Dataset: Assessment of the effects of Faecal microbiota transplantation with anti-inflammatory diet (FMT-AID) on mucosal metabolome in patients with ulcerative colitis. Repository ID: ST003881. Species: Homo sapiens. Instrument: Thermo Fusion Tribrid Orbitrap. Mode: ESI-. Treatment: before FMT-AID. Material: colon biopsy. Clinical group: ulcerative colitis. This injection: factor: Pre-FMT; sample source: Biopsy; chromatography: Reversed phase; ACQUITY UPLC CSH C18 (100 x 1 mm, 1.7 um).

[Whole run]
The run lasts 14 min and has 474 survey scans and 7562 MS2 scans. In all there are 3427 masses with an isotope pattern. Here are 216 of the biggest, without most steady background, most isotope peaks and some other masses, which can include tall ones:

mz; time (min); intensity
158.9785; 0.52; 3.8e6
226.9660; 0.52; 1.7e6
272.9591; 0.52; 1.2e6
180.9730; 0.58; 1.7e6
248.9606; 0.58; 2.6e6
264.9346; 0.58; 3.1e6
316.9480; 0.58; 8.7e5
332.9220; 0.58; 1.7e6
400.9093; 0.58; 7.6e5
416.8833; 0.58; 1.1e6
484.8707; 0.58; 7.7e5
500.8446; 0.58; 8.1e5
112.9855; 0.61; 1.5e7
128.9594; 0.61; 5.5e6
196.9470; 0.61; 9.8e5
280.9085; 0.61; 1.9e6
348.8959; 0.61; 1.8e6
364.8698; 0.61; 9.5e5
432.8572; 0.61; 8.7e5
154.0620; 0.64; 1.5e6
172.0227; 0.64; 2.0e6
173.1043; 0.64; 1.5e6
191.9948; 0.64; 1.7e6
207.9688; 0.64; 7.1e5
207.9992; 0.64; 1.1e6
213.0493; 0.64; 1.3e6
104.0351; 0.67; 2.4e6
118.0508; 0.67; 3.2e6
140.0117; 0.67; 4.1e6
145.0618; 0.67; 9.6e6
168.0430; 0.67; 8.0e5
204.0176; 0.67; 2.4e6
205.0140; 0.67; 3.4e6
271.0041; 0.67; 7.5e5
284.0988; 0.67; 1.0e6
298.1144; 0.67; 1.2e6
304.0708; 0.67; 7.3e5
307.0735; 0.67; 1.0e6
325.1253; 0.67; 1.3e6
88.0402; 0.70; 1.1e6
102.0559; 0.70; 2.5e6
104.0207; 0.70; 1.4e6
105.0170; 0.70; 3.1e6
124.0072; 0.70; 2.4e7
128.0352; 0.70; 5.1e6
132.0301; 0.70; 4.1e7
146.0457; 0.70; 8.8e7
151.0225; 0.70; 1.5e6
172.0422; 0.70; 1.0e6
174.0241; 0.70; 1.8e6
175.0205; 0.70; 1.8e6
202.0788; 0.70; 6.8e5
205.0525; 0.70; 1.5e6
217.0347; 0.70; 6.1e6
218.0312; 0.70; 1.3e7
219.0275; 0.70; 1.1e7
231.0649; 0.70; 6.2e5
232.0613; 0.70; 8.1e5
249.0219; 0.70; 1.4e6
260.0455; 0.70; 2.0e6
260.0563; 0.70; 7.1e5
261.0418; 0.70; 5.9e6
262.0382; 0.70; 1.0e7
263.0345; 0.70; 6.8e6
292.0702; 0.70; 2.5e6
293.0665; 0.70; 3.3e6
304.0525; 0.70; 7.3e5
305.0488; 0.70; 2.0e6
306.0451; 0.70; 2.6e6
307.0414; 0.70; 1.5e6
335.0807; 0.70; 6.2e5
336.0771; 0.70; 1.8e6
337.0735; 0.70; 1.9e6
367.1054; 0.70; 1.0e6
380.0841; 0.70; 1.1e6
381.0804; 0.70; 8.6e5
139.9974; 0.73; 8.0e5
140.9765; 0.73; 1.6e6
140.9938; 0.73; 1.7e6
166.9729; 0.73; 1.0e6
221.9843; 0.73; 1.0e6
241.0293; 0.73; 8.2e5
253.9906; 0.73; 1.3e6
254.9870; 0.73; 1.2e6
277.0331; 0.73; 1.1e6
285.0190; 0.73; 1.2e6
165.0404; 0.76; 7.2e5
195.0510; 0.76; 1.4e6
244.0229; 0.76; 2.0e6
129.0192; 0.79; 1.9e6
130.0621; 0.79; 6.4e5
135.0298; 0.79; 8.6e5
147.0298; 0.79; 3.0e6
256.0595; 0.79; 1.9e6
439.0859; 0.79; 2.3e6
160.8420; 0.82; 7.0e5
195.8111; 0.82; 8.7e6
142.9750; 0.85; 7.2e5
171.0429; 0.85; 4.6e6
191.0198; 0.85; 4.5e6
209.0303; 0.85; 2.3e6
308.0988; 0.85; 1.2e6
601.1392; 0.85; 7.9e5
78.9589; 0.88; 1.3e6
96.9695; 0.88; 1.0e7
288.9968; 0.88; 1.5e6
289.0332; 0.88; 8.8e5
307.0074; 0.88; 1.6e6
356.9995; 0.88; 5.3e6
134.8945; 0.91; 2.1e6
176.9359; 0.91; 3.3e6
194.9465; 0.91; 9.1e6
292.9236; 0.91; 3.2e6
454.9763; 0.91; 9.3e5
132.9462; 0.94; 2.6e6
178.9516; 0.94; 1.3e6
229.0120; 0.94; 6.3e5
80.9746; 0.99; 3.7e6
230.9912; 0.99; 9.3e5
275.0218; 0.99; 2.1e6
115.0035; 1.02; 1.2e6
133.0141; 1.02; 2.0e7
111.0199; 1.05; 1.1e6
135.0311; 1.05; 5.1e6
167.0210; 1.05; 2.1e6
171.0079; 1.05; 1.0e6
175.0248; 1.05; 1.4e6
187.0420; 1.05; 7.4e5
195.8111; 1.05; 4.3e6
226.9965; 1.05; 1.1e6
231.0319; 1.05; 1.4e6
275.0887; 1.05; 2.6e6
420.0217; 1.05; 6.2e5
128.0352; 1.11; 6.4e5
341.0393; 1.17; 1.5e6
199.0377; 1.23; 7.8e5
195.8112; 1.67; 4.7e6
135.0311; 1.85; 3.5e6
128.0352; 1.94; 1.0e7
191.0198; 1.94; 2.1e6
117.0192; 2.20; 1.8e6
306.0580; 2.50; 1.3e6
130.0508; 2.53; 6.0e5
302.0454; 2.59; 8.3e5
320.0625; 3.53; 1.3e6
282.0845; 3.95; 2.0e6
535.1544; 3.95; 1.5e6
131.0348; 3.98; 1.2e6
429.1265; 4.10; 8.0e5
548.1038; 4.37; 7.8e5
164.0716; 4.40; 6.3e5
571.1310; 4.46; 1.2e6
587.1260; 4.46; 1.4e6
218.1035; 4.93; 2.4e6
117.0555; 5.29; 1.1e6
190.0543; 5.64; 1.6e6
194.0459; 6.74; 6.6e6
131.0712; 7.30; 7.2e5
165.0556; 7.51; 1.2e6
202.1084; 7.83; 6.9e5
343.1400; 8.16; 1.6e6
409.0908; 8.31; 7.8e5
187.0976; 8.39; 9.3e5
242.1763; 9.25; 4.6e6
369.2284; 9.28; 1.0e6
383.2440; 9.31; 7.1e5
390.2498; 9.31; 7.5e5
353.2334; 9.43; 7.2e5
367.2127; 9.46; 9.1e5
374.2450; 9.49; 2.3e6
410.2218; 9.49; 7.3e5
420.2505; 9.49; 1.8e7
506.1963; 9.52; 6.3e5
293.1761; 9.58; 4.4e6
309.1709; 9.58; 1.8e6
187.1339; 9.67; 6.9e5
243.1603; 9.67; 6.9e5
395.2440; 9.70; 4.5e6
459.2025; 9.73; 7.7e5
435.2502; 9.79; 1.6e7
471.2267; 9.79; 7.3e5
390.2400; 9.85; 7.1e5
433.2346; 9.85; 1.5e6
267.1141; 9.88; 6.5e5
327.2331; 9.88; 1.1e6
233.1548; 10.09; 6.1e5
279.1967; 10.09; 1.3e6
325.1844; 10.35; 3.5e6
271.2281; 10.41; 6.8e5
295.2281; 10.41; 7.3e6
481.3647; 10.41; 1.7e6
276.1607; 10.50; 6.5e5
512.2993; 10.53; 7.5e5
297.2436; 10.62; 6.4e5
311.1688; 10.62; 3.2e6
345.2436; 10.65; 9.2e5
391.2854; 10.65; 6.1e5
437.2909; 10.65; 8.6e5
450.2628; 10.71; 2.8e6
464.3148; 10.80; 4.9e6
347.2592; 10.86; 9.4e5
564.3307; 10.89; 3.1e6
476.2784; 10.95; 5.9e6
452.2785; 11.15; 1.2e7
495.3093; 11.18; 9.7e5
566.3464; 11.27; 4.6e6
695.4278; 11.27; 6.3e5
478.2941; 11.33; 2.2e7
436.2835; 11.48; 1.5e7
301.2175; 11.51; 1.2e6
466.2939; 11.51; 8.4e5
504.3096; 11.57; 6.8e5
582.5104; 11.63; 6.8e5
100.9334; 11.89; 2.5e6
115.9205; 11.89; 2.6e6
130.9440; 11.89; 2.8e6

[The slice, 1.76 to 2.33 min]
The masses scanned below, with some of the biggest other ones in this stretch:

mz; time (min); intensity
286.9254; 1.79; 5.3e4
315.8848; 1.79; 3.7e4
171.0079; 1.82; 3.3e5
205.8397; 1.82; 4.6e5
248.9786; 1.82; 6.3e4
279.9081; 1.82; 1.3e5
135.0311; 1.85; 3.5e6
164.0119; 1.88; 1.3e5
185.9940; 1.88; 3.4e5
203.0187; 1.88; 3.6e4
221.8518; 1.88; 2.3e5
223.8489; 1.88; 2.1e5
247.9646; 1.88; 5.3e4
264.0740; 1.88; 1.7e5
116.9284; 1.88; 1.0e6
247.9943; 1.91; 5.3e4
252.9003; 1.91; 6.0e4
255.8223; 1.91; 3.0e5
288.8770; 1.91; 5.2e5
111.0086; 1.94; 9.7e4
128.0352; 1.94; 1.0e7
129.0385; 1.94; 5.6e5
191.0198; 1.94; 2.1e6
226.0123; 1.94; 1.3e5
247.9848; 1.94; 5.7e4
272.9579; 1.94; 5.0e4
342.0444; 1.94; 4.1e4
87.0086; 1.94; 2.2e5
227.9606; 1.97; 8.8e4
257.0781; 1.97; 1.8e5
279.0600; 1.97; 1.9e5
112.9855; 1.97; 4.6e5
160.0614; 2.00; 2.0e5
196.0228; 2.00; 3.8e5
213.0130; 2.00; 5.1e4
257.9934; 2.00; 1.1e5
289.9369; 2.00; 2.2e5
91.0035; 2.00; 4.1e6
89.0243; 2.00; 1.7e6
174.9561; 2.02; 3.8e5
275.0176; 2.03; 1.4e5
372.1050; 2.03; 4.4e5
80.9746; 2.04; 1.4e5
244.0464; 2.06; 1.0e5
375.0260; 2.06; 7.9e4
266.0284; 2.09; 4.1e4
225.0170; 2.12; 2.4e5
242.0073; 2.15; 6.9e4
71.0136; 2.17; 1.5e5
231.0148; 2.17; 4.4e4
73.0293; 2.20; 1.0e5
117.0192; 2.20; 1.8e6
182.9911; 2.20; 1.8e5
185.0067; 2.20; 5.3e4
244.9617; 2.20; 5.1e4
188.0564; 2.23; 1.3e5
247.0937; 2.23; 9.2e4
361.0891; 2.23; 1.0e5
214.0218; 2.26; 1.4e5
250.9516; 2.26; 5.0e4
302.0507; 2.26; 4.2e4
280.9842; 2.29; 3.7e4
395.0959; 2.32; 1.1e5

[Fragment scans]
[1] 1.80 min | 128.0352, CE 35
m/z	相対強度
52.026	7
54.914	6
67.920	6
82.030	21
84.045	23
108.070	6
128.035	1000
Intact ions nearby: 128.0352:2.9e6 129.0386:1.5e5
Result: Assigned product ions: 84.045 C4H6NO-, 82.030 C4H4NO-. The ion is C5H6NO3-. Confidence 0.96.

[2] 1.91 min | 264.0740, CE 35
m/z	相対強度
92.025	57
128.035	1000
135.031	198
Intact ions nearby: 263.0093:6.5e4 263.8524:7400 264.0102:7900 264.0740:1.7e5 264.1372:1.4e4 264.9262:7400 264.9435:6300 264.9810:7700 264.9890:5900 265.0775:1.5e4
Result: Peaks explained: 135.031 C5H3N4O-, 128.035 C5H6NO3-, 92.025 C4H2N3-. C10H10N5O4-; most likely C10H11N5O4 as [M-H]-. No structure assigned. Confidence 0.99.
Structure candidates for C10H11N5O4 [M-H]-, most likely first:
2-[3-(6-oxo-1H-purin-9-yl)propanoylamino]acetic acid, O=C(O)CNC(=O)CCn1cnc2c(=O)[nH]cnc21 (0.39)
none of these (0.61)

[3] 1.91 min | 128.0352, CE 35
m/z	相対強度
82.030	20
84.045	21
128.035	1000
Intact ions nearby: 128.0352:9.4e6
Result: Losses from the precursor: CO2 to 84.045, CH2O2 to 82.030. Peaks explained: 84.045 C4H6NO-, 82.030 C4H4NO-. The ion is C5H6NO3-. Confidence 1.00. Likely class: Carboxylic acids and derivatives.

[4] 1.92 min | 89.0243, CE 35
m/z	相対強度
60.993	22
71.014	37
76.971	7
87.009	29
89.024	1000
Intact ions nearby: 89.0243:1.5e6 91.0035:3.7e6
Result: Losses from the precursor: H2O to 71.014, C2H4 to 60.993. Assigned ions: 71.014 C3H3O2-, 60.993 CHO3-. Likely Lactic acid, CC(O)C(=O)O (C3H6O3, [M-H]-). Confidence 0.87.
Structure candidates for C3H6O3 [M-H]-, most likely first:
Lactic acid, CC(O)C(=O)O (0.87)
Dihydroxyacetone, O=C(CO)CO (0.06)
none of these (0.07)

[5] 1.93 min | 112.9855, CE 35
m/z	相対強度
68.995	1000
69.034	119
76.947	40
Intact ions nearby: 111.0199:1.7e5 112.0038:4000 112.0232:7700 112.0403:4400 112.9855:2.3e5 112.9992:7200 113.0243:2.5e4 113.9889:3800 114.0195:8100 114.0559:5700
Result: Losses from the precursor: CO2 to 68.995. Likely Trifluoroacetic acid, O=C(O)C(F)(F)F (C2HF3O2, [M-H]-). Confidence 0.76. Likely class: Carboxylic acids and derivatives. This scan alone may not settle the call.
Structure candidates for C2HF3O2 [M-H]-, most likely first:
Trifluoroacetic acid, O=C(O)C(F)(F)F (0.76)
none of these (0.24)

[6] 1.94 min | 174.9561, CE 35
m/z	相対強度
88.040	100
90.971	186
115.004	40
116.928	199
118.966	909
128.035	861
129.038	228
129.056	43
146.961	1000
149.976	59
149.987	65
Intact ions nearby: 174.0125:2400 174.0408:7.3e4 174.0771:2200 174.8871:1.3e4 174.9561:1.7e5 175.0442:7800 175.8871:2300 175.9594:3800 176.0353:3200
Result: Reads as inorganic or metal-containing ion. Confidence 0.80.

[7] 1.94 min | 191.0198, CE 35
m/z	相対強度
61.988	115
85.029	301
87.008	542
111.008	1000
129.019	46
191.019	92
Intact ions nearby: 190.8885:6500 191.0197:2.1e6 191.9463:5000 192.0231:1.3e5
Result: Assigned ions: 111.008 C5H3O3-, 87.008 C3H3O3-. The ion is C6H7O7-. Confidence 1.00.

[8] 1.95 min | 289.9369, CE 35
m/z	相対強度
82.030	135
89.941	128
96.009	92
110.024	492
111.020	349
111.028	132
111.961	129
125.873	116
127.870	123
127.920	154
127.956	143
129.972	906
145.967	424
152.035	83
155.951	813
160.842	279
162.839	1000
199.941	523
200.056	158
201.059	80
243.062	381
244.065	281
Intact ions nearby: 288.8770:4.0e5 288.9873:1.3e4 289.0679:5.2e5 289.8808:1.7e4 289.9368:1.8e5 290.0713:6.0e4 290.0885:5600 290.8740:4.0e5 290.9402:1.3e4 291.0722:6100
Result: Reads as inorganic or metal-containing ion. Confidence 0.80.

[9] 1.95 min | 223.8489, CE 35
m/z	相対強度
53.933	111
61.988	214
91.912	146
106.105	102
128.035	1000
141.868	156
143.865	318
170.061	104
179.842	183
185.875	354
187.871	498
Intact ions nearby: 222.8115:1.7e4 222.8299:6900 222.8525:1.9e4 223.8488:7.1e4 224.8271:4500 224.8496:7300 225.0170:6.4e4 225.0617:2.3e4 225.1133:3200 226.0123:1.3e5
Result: Reads as inorganic or metal-containing ion. Confidence 0.80.

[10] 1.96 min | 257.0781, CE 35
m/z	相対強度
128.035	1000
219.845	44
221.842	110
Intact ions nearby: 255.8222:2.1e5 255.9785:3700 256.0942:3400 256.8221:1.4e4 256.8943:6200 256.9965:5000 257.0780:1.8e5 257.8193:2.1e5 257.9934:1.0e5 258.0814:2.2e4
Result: Appears at about the same time as scan 1, and the two masses fit one molecule, C5H7NO3, as [M-H]- there and [2M-H]- here. So this ion is probably C10H13N2O6-.

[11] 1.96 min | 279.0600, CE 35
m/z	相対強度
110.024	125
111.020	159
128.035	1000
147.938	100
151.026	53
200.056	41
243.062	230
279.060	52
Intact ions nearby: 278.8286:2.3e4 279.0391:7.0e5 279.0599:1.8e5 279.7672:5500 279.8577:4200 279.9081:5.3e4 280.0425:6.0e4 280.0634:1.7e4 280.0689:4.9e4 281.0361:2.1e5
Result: Elutes with scan 1, and together they fit one molecule, C5H7NO3, as [M-H]- there and [2M+Na-2H]- here. The ion is then C10H12N2NaO6-.

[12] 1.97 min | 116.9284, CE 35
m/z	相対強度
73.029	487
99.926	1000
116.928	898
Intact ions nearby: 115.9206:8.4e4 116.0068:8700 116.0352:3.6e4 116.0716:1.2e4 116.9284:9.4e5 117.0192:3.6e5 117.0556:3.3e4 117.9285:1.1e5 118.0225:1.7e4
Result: Reads as inorganic or metal-containing ion. This scan alone may not settle the call. Confidence 0.78.

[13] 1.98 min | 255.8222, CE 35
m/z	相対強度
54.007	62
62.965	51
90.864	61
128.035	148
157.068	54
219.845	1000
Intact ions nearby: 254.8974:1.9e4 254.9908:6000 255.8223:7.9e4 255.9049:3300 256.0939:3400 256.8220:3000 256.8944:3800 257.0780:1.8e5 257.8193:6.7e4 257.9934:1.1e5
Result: Reads as inorganic or metal-containing ion. Confidence 0.65.

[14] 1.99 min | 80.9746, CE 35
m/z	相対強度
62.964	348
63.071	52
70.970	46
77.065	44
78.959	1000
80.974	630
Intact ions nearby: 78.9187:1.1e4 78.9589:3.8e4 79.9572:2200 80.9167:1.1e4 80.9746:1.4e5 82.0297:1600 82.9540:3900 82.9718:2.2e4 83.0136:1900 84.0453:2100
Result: Losses from the precursor: H2O to 62.964. The ion is H2O3P-. May be an in-source fragment.

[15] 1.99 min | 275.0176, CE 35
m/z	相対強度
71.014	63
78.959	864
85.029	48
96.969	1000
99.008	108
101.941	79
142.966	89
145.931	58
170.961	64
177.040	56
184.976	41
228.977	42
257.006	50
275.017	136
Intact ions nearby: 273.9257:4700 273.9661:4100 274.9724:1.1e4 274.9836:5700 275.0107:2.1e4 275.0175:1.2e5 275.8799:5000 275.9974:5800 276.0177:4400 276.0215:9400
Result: Losses: H3O4P (phosphoric acid) to 177.040. Marker ions: 96.969 dihydrogen phosphate, 78.959 metaphosphate. Neutral formula C6H13O10P ([M-H]-); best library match 6-phosphogluconic acid, SMILES OC(C(O)COP(=O)(O)O)C(O)C(O)C(=O)O.

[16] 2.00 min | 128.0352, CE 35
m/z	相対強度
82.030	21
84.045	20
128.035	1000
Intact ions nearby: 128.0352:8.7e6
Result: Losses from the precursor: CO2 to 84.045, CH2O2 to 82.030. Fragment formulas: 84.045 C4H6NO-, 82.030 C4H4NO-. The ion is C5H6NO3-. Confidence 1.00.

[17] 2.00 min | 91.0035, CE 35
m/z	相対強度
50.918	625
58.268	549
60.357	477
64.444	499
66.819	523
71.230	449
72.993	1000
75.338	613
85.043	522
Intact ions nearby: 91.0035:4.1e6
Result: Losses from the precursor: H2O to 72.993. Tentative composition C2H3O4-. This scan alone may not settle the call. Much of the strong signal is not assigned to this ion.

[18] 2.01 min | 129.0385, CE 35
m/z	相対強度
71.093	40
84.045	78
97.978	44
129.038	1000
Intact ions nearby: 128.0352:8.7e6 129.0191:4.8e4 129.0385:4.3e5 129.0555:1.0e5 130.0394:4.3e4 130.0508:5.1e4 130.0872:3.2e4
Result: Tentative composition C5H6NO3-. The selected precursor is its M+1 isotope peak.

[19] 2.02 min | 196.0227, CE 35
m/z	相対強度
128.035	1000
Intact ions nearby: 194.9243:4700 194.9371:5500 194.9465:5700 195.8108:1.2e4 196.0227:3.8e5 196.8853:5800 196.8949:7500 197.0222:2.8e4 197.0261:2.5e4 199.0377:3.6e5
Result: This mass peaks at the same time as that of scan 1, and the two masses fit one molecule, C5H7NO3, as [M-H]- there and [M-H+HCOONa]- here. Likely Pyroglutamic acid, O=C1CCC(C(=O)O)N1 (C5H7NO3, [M-H+HCOONa]-). Another ion of the same compound would help confirm this. Confidence 0.83.

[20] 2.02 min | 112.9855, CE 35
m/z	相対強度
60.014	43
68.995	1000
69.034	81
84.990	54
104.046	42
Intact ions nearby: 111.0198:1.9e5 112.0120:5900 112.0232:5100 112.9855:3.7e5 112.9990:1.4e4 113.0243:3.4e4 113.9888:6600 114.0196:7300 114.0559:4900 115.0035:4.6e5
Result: Losses from the precursor: CO2 to 68.995. Peaks explained: 84.990 CF3O-, 68.995 CF3-. Likely Trifluoroacetic acid, O=C(O)C(F)(F)F (C2HF3O2, [M-H]-). Confidence 0.81.
Structure candidates for C2HF3O2 [M-H]-, most likely first:
Trifluoroacetic acid, O=C(O)C(F)(F)F (0.81)
none of these (0.19)

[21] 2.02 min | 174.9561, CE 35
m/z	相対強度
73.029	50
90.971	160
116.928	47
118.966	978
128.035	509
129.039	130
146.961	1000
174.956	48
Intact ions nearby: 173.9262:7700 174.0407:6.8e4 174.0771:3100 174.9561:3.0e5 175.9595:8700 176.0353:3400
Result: Reads as inorganic or metal-containing ion. Confidence 0.80.

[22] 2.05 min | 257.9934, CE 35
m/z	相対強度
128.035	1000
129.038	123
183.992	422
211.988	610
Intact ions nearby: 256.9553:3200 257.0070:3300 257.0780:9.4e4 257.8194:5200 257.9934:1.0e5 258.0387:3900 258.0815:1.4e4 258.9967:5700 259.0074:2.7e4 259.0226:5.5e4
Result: Losses from the precursor: CH2O2 to 211.988, C2H2O3 to 183.992. Formula candidates: C5H10NO7P2-, score 0.76. Under C5H10NO7P2-: assigned product ions: 211.988 C4H8NO5P2-, 183.992 C3H8NO4P2-, 128.035 C5H6NO3-. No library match.

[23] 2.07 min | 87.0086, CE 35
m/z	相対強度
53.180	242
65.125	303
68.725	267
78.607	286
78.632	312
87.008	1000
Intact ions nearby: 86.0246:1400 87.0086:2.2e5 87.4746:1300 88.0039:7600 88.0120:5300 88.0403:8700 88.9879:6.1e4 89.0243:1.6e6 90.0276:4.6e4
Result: Tentative composition C3H3O3-. This scan alone may not settle the call. Much of the strong signal is not assigned to this ion.

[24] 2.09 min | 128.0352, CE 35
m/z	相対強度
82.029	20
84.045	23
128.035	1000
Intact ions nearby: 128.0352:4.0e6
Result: Comes out with scan 19, and together they fit one molecule, C5H7NO3, as [M-H+HCOONa]- there and [M-H]- here. So this ion is probably C5H6NO3-.

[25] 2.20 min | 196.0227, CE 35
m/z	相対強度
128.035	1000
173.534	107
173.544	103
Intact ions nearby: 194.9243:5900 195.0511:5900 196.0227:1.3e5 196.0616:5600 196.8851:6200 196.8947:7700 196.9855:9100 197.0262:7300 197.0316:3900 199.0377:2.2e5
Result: This mass peaks at the same time as that of scan 1, and together they fit one molecule, C5H7NO3, as [M-H]- there and [M-H+HCOONa]- here. The ion is then C6H7NNaO5-.

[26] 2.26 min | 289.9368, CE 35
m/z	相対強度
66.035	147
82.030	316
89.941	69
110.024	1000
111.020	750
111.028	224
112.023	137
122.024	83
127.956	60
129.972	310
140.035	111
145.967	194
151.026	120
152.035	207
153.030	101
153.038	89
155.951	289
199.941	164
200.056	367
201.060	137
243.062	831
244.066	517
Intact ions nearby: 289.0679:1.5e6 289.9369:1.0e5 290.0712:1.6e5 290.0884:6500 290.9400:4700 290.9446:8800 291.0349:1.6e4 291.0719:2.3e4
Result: Reads as inorganic or metal-containing ion. This scan alone may not settle the call. Confidence 0.78. The spectrum may be mixed.

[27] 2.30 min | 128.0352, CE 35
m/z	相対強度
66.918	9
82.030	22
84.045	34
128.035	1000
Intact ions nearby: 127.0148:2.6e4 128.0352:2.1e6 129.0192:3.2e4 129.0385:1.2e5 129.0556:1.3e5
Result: This mass peaks at the same time as that of scan 19, and the two masses fit one molecule, C5H7NO3, as [M-H+HCOONa]- there and [M-H]- here. The ion is then C5H6NO3-.

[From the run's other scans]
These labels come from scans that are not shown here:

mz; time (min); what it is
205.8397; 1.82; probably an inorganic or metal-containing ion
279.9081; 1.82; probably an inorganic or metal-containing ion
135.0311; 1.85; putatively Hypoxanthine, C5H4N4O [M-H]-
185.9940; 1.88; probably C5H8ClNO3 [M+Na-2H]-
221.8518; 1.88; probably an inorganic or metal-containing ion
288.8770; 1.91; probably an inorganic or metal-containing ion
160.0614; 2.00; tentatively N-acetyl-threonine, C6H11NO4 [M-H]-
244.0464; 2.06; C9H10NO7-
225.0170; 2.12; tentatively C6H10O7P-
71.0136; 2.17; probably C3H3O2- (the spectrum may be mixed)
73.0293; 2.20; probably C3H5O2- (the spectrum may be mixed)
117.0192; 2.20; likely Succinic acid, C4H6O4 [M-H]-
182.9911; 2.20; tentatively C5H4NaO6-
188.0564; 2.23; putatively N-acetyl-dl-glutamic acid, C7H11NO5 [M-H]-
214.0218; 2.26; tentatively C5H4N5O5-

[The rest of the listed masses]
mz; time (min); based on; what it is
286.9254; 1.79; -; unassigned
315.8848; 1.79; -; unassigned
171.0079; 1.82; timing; probably [M+Cl]- of the molecule that gives 135.0311 (putatively Hypoxanthine)
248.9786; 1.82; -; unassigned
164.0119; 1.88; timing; probably [M-H]- of the molecule that gives 185.9940 (C5H8ClNO3)
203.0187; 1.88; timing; probably [M-H+HCOONa]- of the molecule that gives 135.0311 (putatively Hypoxanthine)
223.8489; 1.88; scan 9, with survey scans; probably an isotope peak of 221.8518
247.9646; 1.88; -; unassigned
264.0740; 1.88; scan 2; probably C10H11N5O4 [M-H]-
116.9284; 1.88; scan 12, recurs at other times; probably an inorganic or metal-containing ion (perhaps background, or a peak's tail)
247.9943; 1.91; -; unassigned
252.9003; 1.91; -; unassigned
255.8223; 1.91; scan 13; probably an inorganic or metal-containing ion
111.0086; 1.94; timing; probably an in-source fragment of the molecule that gives 191.0198 (C6H7O7-)
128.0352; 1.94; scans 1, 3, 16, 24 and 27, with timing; probably [M-H]- of the molecule that gives 196.0228 (likely Pyroglutamic acid)
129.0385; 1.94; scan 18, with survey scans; probably an isotope peak of 128.0352
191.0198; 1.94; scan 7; C6H7O7-
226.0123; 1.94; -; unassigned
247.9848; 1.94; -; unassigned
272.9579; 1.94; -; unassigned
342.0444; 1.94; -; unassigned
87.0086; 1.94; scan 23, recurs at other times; tentatively C3H3O3- (the spectrum may be mixed) (perhaps background, or a peak's tail)
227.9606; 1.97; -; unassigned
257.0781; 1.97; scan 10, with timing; probably [2M-H]- of the molecule that gives 196.0228 (likely Pyroglutamic acid)
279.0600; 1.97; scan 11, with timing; probably [2M+Na-2H]- of the molecule that gives 196.0228 (likely Pyroglutamic acid)
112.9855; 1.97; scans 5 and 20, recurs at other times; likely Trifluoroacetic acid, C2HF3O2 [M-H]-, usually a lab contaminant (perhaps background, or a peak's tail)
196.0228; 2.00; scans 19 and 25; likely Pyroglutamic acid, C5H7NO3 [M-H+HCOONa]-
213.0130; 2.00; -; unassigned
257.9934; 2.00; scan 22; unassigned
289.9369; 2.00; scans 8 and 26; probably an inorganic or metal-containing ion
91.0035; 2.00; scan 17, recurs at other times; tentatively C2H3O4- (the spectrum may be mixed) (perhaps background, or a peak's tail)
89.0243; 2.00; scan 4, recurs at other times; likely Lactic acid, C3H6O3 [M-H]- (perhaps background, or a peak's tail)
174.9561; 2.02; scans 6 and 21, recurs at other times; probably an inorganic or metal-containing ion (perhaps background, or a peak's tail)
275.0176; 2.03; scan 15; putatively 6-phosphogluconic acid, C6H13O10P [M-H]-
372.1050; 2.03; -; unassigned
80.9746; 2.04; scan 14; probably H2O3P-
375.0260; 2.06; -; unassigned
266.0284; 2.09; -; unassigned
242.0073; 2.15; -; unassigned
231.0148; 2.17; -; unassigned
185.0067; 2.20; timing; probably [M-H+HCOONa]- of the molecule that gives 117.0192 (likely Succinic acid)
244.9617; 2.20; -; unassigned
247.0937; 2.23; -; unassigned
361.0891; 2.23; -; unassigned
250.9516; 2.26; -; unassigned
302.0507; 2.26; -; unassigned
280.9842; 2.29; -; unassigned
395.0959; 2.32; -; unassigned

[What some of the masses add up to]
- At 1.85 min, 3 masses probably come from one molecule, putatively Hypoxanthine (C5H4N4O): 135.0311 [M-H]-, 171.0079 [M+Cl]- and 203.0187 [M-H+HCOONa]-.
- At 1.88 min, 2 masses probably come from one molecule, C5H8ClNO3: 185.9940 [M+Na-2H]- and 164.0119 [M-H]-.
- At 2.00 min, 4 masses probably come from one molecule, likely Pyroglutamic acid (C5H7NO3): 196.0228 [M-H+HCOONa]-, 128.0352 [M-H]-, 257.0781 [2M-H]- and 279.0600 [2M+Na-2H]-.
- At 2.20 min, 2 masses probably come from one molecule, likely Succinic acid (C4H6O4): 117.0192 [M-H]- and 185.0067 [M-H+HCOONa]-.